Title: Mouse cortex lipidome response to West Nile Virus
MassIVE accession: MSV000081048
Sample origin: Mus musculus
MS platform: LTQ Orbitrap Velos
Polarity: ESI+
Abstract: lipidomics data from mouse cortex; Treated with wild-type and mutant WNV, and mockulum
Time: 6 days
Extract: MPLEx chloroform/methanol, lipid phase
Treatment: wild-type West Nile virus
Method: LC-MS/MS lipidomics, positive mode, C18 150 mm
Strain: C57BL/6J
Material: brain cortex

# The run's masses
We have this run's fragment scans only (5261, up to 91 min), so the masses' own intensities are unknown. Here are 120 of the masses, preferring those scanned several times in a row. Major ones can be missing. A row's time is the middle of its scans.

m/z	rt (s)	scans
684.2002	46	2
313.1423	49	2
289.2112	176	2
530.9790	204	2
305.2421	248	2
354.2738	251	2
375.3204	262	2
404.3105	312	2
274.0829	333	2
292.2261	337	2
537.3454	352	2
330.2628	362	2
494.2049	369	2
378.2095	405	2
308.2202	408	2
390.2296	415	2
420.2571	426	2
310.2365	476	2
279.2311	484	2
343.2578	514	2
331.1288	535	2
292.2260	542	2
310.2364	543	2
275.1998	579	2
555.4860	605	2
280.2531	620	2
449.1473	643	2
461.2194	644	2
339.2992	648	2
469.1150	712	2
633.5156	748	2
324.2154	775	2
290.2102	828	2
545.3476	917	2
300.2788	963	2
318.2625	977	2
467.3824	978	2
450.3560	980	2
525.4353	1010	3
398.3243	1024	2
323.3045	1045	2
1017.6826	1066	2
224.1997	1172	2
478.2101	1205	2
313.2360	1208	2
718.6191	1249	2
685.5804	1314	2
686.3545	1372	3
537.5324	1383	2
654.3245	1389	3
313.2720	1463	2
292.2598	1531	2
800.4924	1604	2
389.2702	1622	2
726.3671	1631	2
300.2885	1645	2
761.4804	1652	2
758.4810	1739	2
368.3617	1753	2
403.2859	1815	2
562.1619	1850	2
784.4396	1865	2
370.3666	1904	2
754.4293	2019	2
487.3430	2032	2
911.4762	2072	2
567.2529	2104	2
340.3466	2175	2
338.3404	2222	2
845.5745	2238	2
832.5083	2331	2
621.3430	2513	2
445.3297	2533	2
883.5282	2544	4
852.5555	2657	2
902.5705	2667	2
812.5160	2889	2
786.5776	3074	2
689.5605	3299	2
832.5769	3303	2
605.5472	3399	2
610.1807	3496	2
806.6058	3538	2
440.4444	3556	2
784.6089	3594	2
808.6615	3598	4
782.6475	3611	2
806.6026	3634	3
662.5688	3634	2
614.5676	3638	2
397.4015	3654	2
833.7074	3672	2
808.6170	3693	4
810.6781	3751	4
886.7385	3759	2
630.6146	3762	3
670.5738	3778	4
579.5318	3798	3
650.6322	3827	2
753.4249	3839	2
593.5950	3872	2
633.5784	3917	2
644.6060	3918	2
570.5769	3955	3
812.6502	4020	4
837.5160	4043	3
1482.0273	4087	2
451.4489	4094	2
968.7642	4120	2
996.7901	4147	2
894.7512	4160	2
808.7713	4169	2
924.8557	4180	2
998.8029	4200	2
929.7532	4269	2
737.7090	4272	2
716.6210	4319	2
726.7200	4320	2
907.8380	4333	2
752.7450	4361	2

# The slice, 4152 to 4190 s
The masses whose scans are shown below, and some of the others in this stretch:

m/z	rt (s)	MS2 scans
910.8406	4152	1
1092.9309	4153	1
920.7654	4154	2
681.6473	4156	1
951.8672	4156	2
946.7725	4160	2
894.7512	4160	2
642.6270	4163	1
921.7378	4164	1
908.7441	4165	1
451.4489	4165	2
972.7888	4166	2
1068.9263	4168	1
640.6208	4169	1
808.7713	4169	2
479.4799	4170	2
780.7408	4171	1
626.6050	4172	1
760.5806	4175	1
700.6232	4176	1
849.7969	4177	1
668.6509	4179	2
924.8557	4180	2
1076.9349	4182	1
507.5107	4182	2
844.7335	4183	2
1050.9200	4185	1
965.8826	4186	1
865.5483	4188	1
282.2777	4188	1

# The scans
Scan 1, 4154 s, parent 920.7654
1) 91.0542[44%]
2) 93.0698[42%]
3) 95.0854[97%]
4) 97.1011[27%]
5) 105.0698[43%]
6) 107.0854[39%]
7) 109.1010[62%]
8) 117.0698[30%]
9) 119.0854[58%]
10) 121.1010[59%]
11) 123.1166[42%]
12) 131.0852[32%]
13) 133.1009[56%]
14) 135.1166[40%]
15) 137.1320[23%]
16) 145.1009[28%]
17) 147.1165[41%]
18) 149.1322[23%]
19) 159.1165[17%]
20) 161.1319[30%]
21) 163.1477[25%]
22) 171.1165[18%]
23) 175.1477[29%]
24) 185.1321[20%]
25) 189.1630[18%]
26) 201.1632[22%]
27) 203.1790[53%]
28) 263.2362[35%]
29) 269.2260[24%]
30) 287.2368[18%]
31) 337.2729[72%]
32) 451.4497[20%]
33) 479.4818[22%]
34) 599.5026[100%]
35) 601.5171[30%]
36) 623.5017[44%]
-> Lipid: TG 56:8 (C59H98O6, [M+NH4]+). Sum composition; the individual chains are not resolved.
Annotated peaks: m/z 623.5017 C41H67O4+; m/z 601.5171 C39H69O4+; m/z 599.5026 C39H67O4+; m/z 479.4818 C32H63O2+; m/z 451.4497 C30H59O2+; m/z 337.2729 C21H37O3+; m/z 287.2368 C20H31O+; m/z 269.2260 C20H29+; m/z 263.2362 C18H31O+; m/z 203.1790 C15H23+; m/z 201.1632 C15H21+; m/z 189.1630 C14H21+; m/z 185.1321 C14H17+; m/z 175.1477 C13H19+; m/z 171.1165 C13H15+; m/z 163.1477 C12H19+; m/z 161.1319 C12H17+; m/z 159.1165 C12H15+; m/z 149.1322 C11H17+; m/z 147.1165 C11H15+; m/z 145.1009 C11H13+; m/z 137.1320 C10H17+; m/z 135.1166 C10H15+; m/z 133.1009 C10H13+; m/z 131.0852 C10H11+; m/z 123.1166 C9H15+; m/z 121.1010 C9H13+; m/z 119.0854 C9H11+; m/z 117.0698 C9H9+; m/z 109.1010 C8H13+; m/z 107.0854 C8H11+; m/z 105.0698 C8H9+; m/z 97.1011 C7H13+; m/z 95.0854 C7H11+; m/z 93.0698 C7H9+; m/z 91.0542 C7H7+

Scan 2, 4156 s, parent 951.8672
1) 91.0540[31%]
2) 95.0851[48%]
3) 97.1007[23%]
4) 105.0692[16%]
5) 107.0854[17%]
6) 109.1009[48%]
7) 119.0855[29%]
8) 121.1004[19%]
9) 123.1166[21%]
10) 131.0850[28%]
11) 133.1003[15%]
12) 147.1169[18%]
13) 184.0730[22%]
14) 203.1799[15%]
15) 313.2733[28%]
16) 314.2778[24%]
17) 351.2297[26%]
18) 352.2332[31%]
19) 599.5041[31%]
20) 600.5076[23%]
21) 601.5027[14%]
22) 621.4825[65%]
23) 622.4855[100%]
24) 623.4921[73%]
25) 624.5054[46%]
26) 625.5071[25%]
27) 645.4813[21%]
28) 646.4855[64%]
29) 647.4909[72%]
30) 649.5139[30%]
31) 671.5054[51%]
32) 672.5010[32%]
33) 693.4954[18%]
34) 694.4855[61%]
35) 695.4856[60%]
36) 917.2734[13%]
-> Fragments with one fitting formula: 147.1169 C11H15+, 133.1003 C10H13+, 131.0850 C10H11+, 123.1166 C9H15+, 121.1004 C9H13+, 119.0855 C9H11+, 109.1009 C8H13+, 107.0854 C8H11+, 105.0692 C8H9+, 97.1007 C7H13+, 95.0851 C7H11+, 91.0540 C7H7+. Possible markers: 91.0540 (benzyl or tropylium). No confident formula. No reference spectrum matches.

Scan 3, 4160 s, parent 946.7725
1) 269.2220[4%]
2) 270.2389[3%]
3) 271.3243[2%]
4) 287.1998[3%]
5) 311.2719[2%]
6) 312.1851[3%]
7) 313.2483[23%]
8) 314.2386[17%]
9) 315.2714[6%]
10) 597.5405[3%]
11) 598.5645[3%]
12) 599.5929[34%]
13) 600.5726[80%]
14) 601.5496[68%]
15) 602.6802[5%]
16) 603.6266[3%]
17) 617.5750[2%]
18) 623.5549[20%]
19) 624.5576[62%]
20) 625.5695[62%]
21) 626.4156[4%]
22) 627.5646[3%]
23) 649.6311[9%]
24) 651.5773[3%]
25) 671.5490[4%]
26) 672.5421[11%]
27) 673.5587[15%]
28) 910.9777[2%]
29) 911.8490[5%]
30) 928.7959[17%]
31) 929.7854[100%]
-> Best ion formula, uncertain: C61H102NO6+. The selected precursor is its M+2 isotope peak.

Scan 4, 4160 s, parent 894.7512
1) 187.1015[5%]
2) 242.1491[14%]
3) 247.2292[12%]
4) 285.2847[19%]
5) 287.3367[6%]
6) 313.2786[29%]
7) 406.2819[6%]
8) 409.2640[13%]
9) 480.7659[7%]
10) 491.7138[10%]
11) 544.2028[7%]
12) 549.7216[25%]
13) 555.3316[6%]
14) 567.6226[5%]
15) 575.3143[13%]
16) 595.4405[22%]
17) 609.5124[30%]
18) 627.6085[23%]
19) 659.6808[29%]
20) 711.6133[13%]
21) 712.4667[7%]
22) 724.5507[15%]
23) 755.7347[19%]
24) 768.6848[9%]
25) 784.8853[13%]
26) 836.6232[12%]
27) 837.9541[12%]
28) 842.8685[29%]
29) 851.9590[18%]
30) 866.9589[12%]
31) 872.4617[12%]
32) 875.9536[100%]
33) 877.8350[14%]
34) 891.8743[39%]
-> Best ion formula, uncertain: C57H100NO6+.

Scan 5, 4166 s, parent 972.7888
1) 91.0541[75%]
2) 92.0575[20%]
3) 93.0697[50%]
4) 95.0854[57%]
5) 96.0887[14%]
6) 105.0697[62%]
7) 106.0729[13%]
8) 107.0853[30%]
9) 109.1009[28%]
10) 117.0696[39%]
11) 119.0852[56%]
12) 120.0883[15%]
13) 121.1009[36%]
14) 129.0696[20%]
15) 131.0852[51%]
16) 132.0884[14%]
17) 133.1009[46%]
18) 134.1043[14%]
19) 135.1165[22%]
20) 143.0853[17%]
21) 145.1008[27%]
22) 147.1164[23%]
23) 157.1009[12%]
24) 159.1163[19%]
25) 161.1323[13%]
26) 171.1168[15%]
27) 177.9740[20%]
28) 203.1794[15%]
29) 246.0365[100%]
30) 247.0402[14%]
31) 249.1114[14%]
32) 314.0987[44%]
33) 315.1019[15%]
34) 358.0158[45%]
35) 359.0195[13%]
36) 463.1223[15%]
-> Fragments with one fitting formula: 171.1168 C13H15+, 161.1323 C12H17+, 159.1163 C12H15+, 157.1009 C12H13+, 147.1164 C11H15+, 145.1008 C11H13+, 143.0853 C11H11+, 135.1165 C10H15+, 133.1009 C10H13+, 131.0852 C10H11+, 129.0696 C10H9+, 121.1009 C9H13+, 119.0852 C9H11+, 117.0696 C9H9+, 109.1009 C8H13+, 107.0853 C8H11+, 105.0697 C8H9+, 95.0854 C7H11+, 93.0697 C7H9+, 91.0541 C7H7+. Possible markers: 91.0541 (benzyl or tropylium). No confident formula. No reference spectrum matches.

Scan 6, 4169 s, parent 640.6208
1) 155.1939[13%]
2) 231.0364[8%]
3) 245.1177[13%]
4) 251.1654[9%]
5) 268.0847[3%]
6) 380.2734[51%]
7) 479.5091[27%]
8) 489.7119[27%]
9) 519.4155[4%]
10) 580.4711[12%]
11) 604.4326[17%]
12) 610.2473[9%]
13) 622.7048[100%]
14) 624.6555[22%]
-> Best ion formula, uncertain: C40H82NO4+. Much of the strong signal is not assigned to this ion.

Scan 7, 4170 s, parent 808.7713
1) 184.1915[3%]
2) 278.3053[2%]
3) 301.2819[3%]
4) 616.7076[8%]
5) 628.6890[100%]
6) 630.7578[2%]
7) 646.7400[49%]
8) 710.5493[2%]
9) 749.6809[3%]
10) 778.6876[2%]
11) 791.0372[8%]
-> Best ion formula, uncertain: C51H102NO5+.

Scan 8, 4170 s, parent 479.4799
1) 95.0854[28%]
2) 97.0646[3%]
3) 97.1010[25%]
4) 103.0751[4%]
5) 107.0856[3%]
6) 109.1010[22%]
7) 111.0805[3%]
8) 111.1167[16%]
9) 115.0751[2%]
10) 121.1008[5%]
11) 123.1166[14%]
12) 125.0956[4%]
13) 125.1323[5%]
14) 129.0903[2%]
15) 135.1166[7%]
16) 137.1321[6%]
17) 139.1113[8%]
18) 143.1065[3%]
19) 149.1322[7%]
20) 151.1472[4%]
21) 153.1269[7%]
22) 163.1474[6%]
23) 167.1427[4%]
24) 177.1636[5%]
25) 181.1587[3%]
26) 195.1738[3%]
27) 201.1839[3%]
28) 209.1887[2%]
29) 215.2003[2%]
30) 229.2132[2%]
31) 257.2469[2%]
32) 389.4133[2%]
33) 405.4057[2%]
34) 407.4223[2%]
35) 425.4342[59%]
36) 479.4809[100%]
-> Best ion formula, uncertain: C32H63O2+. Estimated probability 0.58.
Annotated peaks: m/z 479.4809 precursor; m/z 425.4342 C28H57O2+ (loss of C4H6); m/z 201.1839 C12H25O2+; m/z 195.1738 C13H23O+; m/z 181.1587 C12H21O+; m/z 177.1636 C13H21+; m/z 167.1427 C11H19O+; m/z 163.1474 C12H19+; m/z 153.1269 C10H17O+; m/z 151.1472 C11H19+; m/z 149.1322 C11H17+; m/z 143.1065 C8H15O2+; m/z 139.1113 C9H15O+; m/z 137.1321 C10H17+; m/z 135.1166 C10H15+; m/z 129.0903 C7H13O2+; m/z 125.1323 C9H17+; m/z 125.0956 C8H13O+; m/z 123.1166 C9H15+; m/z 121.1008 C9H13+; m/z 111.1167 C8H15+; m/z 111.0805 C7H11O+; m/z 109.1010 C8H13+; m/z 107.0856 C8H11+; m/z 103.0751 C5H11O2+; m/z 97.1010 C7H13+; m/z 97.0646 C6H9O+; m/z 95.0854 C7H11+

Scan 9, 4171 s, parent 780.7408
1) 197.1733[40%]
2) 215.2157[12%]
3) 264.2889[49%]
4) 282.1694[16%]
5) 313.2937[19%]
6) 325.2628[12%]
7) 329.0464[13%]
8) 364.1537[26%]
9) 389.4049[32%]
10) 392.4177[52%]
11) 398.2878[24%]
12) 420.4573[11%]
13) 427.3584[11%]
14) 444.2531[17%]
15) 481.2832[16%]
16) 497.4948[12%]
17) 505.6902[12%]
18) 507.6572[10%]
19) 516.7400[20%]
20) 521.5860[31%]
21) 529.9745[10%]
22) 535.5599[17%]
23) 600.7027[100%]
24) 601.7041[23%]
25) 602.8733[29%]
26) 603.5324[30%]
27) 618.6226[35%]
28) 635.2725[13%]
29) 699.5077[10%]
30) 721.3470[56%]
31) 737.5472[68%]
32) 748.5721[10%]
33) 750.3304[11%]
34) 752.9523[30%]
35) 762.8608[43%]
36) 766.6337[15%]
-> Best ion formula, uncertain: C49H98NO5+.

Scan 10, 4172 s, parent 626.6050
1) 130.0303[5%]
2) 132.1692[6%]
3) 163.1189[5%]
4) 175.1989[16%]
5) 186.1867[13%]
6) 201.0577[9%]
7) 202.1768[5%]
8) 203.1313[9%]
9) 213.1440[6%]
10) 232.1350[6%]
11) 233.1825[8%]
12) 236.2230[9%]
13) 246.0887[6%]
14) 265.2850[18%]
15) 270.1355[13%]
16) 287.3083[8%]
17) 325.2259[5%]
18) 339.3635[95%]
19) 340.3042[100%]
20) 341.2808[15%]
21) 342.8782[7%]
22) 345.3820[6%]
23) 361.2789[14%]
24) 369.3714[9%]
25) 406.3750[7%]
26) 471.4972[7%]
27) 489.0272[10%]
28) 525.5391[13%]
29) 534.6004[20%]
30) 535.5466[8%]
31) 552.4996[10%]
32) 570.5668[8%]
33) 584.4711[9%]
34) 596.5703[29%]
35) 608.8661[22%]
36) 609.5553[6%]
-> Best ion formula, uncertain: C39H80NO4+.

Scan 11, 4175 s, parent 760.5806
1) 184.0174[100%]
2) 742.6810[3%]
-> The ion is C42H83NO8P+. This scan alone may not settle the call.

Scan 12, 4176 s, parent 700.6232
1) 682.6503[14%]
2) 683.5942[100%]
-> Candidate ion formulas, none certain: C45H82NO4+, score 0.49. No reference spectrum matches.

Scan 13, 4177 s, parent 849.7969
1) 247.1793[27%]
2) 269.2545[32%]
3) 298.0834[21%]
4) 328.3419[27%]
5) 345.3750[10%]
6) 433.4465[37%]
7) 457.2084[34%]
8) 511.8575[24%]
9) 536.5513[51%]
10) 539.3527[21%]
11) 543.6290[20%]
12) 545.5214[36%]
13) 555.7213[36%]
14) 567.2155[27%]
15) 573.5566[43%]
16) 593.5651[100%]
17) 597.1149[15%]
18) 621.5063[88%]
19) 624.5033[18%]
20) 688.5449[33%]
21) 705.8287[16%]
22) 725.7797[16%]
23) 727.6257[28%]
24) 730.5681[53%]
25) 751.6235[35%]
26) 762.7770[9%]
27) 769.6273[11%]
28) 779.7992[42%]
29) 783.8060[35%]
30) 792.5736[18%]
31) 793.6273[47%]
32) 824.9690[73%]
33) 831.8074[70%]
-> Best ion formula, uncertain: C53H105N2O5+. This scan alone may not settle the call.

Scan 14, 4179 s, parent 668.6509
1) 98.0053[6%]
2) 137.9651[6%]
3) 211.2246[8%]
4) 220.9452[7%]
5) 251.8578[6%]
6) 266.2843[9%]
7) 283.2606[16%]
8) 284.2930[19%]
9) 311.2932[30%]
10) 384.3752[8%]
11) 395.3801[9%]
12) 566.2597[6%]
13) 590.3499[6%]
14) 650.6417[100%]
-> C42H86NO4+; most likely C42H85NO4 as [M+H]+. No structure assigned. Estimated probability 0.98.
Annotated peaks: m/z 650.6417 C42H84NO3+ (loss of H2O); m/z 311.2932 C20H39O2+; m/z 284.2930 C18H38NO+; m/z 266.2843 C18H36N+

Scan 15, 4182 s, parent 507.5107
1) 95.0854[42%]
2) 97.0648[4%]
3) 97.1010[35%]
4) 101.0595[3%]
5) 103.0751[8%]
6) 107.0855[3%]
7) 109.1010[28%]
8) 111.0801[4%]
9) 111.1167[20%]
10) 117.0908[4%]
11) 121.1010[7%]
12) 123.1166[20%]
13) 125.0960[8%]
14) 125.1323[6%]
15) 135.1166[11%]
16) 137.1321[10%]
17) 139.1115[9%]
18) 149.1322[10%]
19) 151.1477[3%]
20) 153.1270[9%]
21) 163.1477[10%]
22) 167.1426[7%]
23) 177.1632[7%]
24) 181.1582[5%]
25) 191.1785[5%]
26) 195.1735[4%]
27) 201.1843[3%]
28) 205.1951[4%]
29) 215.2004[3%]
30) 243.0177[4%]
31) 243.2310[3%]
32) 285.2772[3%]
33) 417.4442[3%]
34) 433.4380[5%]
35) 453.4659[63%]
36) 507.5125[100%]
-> Best ion formula, uncertain: C34H67O2+. Estimated probability 0.52.
Annotated peaks: m/z 507.5125 precursor; m/z 453.4659 C30H61O2+ (loss of C4H6); m/z 433.4380 C30H57O+ (loss of C4H10O); m/z 417.4442 C30H57+ (loss of C4H10O2); m/z 285.2772 C18H37O2+; m/z 243.2310 C15H31O2+; m/z 215.2004 C13H27O2+; m/z 205.1951 C15H25+; m/z 201.1843 C12H25O2+; m/z 195.1735 C13H23O+; m/z 191.1785 C14H23+; m/z 181.1582 C12H21O+; m/z 177.1632 C13H21+; m/z 167.1426 C11H19O+; m/z 163.1477 C12H19+; m/z 153.1270 C10H17O+; m/z 151.1477 C11H19+; m/z 149.1322 C11H17+; m/z 139.1115 C9H15O+; m/z 137.1321 C10H17+; m/z 135.1166 C10H15+; m/z 125.1323 C9H17+; m/z 125.0960 C8H13O+; m/z 123.1166 C9H15+; m/z 121.1010 C9H13+; m/z 117.0908 C6H13O2+; m/z 111.1167 C8H15+; m/z 111.0801 C7H11O+; m/z 109.1010 C8H13+; m/z 107.0855 C8H11+; m/z 103.0751 C5H11O2+; m/z 101.0595 C5H9O2+; m/z 97.1010 C7H13+; m/z 97.0648 C6H9O+; m/z 95.0854 C7H11+

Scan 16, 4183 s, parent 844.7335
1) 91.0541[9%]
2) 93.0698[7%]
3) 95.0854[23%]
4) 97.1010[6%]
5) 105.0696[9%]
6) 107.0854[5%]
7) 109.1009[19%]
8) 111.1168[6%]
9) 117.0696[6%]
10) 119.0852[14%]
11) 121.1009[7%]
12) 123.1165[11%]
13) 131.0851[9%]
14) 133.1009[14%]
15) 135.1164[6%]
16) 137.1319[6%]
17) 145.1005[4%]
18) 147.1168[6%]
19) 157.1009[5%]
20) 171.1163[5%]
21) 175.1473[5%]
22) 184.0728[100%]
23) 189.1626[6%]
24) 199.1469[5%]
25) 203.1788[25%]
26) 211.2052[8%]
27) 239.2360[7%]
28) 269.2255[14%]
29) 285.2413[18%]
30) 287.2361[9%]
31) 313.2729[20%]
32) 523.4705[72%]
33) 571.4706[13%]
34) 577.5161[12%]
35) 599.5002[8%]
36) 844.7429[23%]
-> Lipid: TG 50:4 (C53H94O6, [M+NH4]+).
Annotated peaks: m/z 844.7429 precursor; m/z 599.5002 C39H67O4+; m/z 577.5161 C37H69O4+; m/z 571.4706 C37H63O4+; m/z 523.4705 C33H63O4+; m/z 313.2729 C19H37O3+; m/z 287.2361 C20H31O+; m/z 285.2413 C17H33O3+; m/z 269.2255 C20H29+; m/z 239.2360 C16H31O+; m/z 211.2052 C14H27O+; m/z 203.1788 C15H23+; m/z 199.1469 C15H19+; m/z 189.1626 C14H21+; m/z 175.1473 C13H19+; m/z 171.1163 C13H15+; m/z 157.1009 C12H13+; m/z 147.1168 C11H15+; m/z 145.1005 C11H13+; m/z 137.1319 C10H17+; m/z 135.1164 C10H15+; m/z 133.1009 C10H13+; m/z 131.0851 C10H11+; m/z 123.1165 C9H15+; m/z 121.1009 C9H13+; m/z 119.0852 C9H11+; m/z 117.0696 C9H9+; m/z 111.1168 C8H15+; m/z 109.1009 C8H13+; m/z 107.0854 C8H11+; m/z 105.0696 C8H9+; m/z 97.1010 C7H13+; m/z 95.0854 C7H11+; m/z 93.0698 C7H9+; m/z 91.0541 C7H7+

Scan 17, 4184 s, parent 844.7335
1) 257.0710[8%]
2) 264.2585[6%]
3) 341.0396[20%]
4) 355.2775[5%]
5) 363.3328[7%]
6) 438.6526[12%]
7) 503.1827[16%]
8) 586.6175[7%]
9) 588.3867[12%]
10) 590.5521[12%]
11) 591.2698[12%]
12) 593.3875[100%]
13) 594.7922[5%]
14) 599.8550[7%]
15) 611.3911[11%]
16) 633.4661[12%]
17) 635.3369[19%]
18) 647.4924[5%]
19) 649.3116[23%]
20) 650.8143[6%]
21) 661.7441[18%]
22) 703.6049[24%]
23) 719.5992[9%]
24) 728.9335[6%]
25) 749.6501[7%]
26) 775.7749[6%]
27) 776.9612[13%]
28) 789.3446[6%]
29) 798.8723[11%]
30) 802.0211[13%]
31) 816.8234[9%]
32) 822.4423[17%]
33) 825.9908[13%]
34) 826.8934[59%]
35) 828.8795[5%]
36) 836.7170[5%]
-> Best ion formula, uncertain: C53H98NO6+.

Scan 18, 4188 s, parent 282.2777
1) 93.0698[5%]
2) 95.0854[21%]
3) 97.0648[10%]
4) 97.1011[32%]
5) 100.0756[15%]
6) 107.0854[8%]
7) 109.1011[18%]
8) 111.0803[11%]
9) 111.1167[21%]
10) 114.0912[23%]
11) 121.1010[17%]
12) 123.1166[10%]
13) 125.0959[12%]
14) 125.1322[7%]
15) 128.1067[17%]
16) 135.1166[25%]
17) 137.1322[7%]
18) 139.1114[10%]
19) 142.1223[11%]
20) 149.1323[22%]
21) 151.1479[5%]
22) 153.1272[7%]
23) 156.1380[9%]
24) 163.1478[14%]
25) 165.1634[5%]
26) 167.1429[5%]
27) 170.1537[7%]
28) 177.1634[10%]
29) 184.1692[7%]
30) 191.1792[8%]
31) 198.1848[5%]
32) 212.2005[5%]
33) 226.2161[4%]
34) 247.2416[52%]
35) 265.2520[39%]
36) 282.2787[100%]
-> A weak lead: FA 18:1 amide, C18H35NO, [M+H]+. Estimated probability 0.53.
Annotated peaks: m/z 282.2787 precursor; m/z 265.2520 C18H33O+ (loss of NH3); m/z 247.2416 C18H31+ (loss of H2O + NH3); m/z 226.2161 C14H28NO+ (loss of C4H8); m/z 212.2005 C13H26NO+ (loss of C5H10); m/z 198.1848 C12H24NO+ (loss of C6H12); m/z 184.1692 C11H22NO+ (loss of C7H14); m/z 170.1537 C10H20NO+; m/z 167.1429 C11H19O+; m/z 165.1634 C12H21+; m/z 156.1380 C9H18NO+; m/z 153.1272 C10H17O+; m/z 151.1479 C11H19+; m/z 149.1323 C11H17+; m/z 142.1223 C8H16NO+; m/z 139.1114 C9H15O+; m/z 137.1322 C10H17+; m/z 135.1166 C10H15+; m/z 128.1067 C7H14NO+; m/z 125.1322 C9H17+; m/z 125.0959 C8H13O+; m/z 123.1166 C9H15+; m/z 121.1010 C9H13+; m/z 114.0912 C6H12NO+; m/z 111.1167 C8H15+; m/z 111.0803 C7H11O+; m/z 109.1011 C8H13+; m/z 107.0854 C8H11+; m/z 100.0756 C5H10NO+; m/z 97.1011 C7H13+; m/z 97.0648 C6H9O+; m/z 95.0854 C7H11+; m/z 93.0698 C7H9+

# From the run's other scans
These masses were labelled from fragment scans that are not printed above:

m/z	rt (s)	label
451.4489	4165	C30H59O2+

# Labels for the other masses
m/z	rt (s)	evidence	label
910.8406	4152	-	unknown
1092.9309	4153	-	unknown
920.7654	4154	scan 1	TG 56:8, C59H98O6 [M+NH4]+
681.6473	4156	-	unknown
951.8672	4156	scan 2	unknown
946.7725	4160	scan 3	perhaps an isotope peak of C61H102NO6+
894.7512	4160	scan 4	tentatively C57H100NO6+
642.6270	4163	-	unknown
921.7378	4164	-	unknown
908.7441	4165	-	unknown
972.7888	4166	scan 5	unknown
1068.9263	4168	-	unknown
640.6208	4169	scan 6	tentatively C40H82NO4+ (the spectrum may be mixed)
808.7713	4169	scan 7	tentatively C51H102NO5+
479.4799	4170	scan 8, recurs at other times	tentatively C32H63O2+ (perhaps background, or a peak's tail)
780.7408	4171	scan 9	tentatively C49H98NO5+
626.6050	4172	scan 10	tentatively C39H80NO4+
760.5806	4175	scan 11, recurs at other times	probably C42H83NO8P+ (perhaps background, or a peak's tail)
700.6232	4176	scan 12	unknown
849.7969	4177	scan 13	tentatively C53H105N2O5+
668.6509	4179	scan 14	probably C42H85NO4 [M+H]+
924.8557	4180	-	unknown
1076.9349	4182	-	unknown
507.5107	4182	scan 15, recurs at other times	tentatively C34H67O2+ (perhaps background, or a peak's tail)
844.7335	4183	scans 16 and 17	TG 50:4, C53H94O6 [M+NH4]+
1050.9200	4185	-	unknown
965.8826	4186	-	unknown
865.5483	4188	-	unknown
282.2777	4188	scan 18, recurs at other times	tentatively FA 18:1 amide, C18H35NO [M+H]+, usually a lab contaminant (perhaps background, or a peak's tail)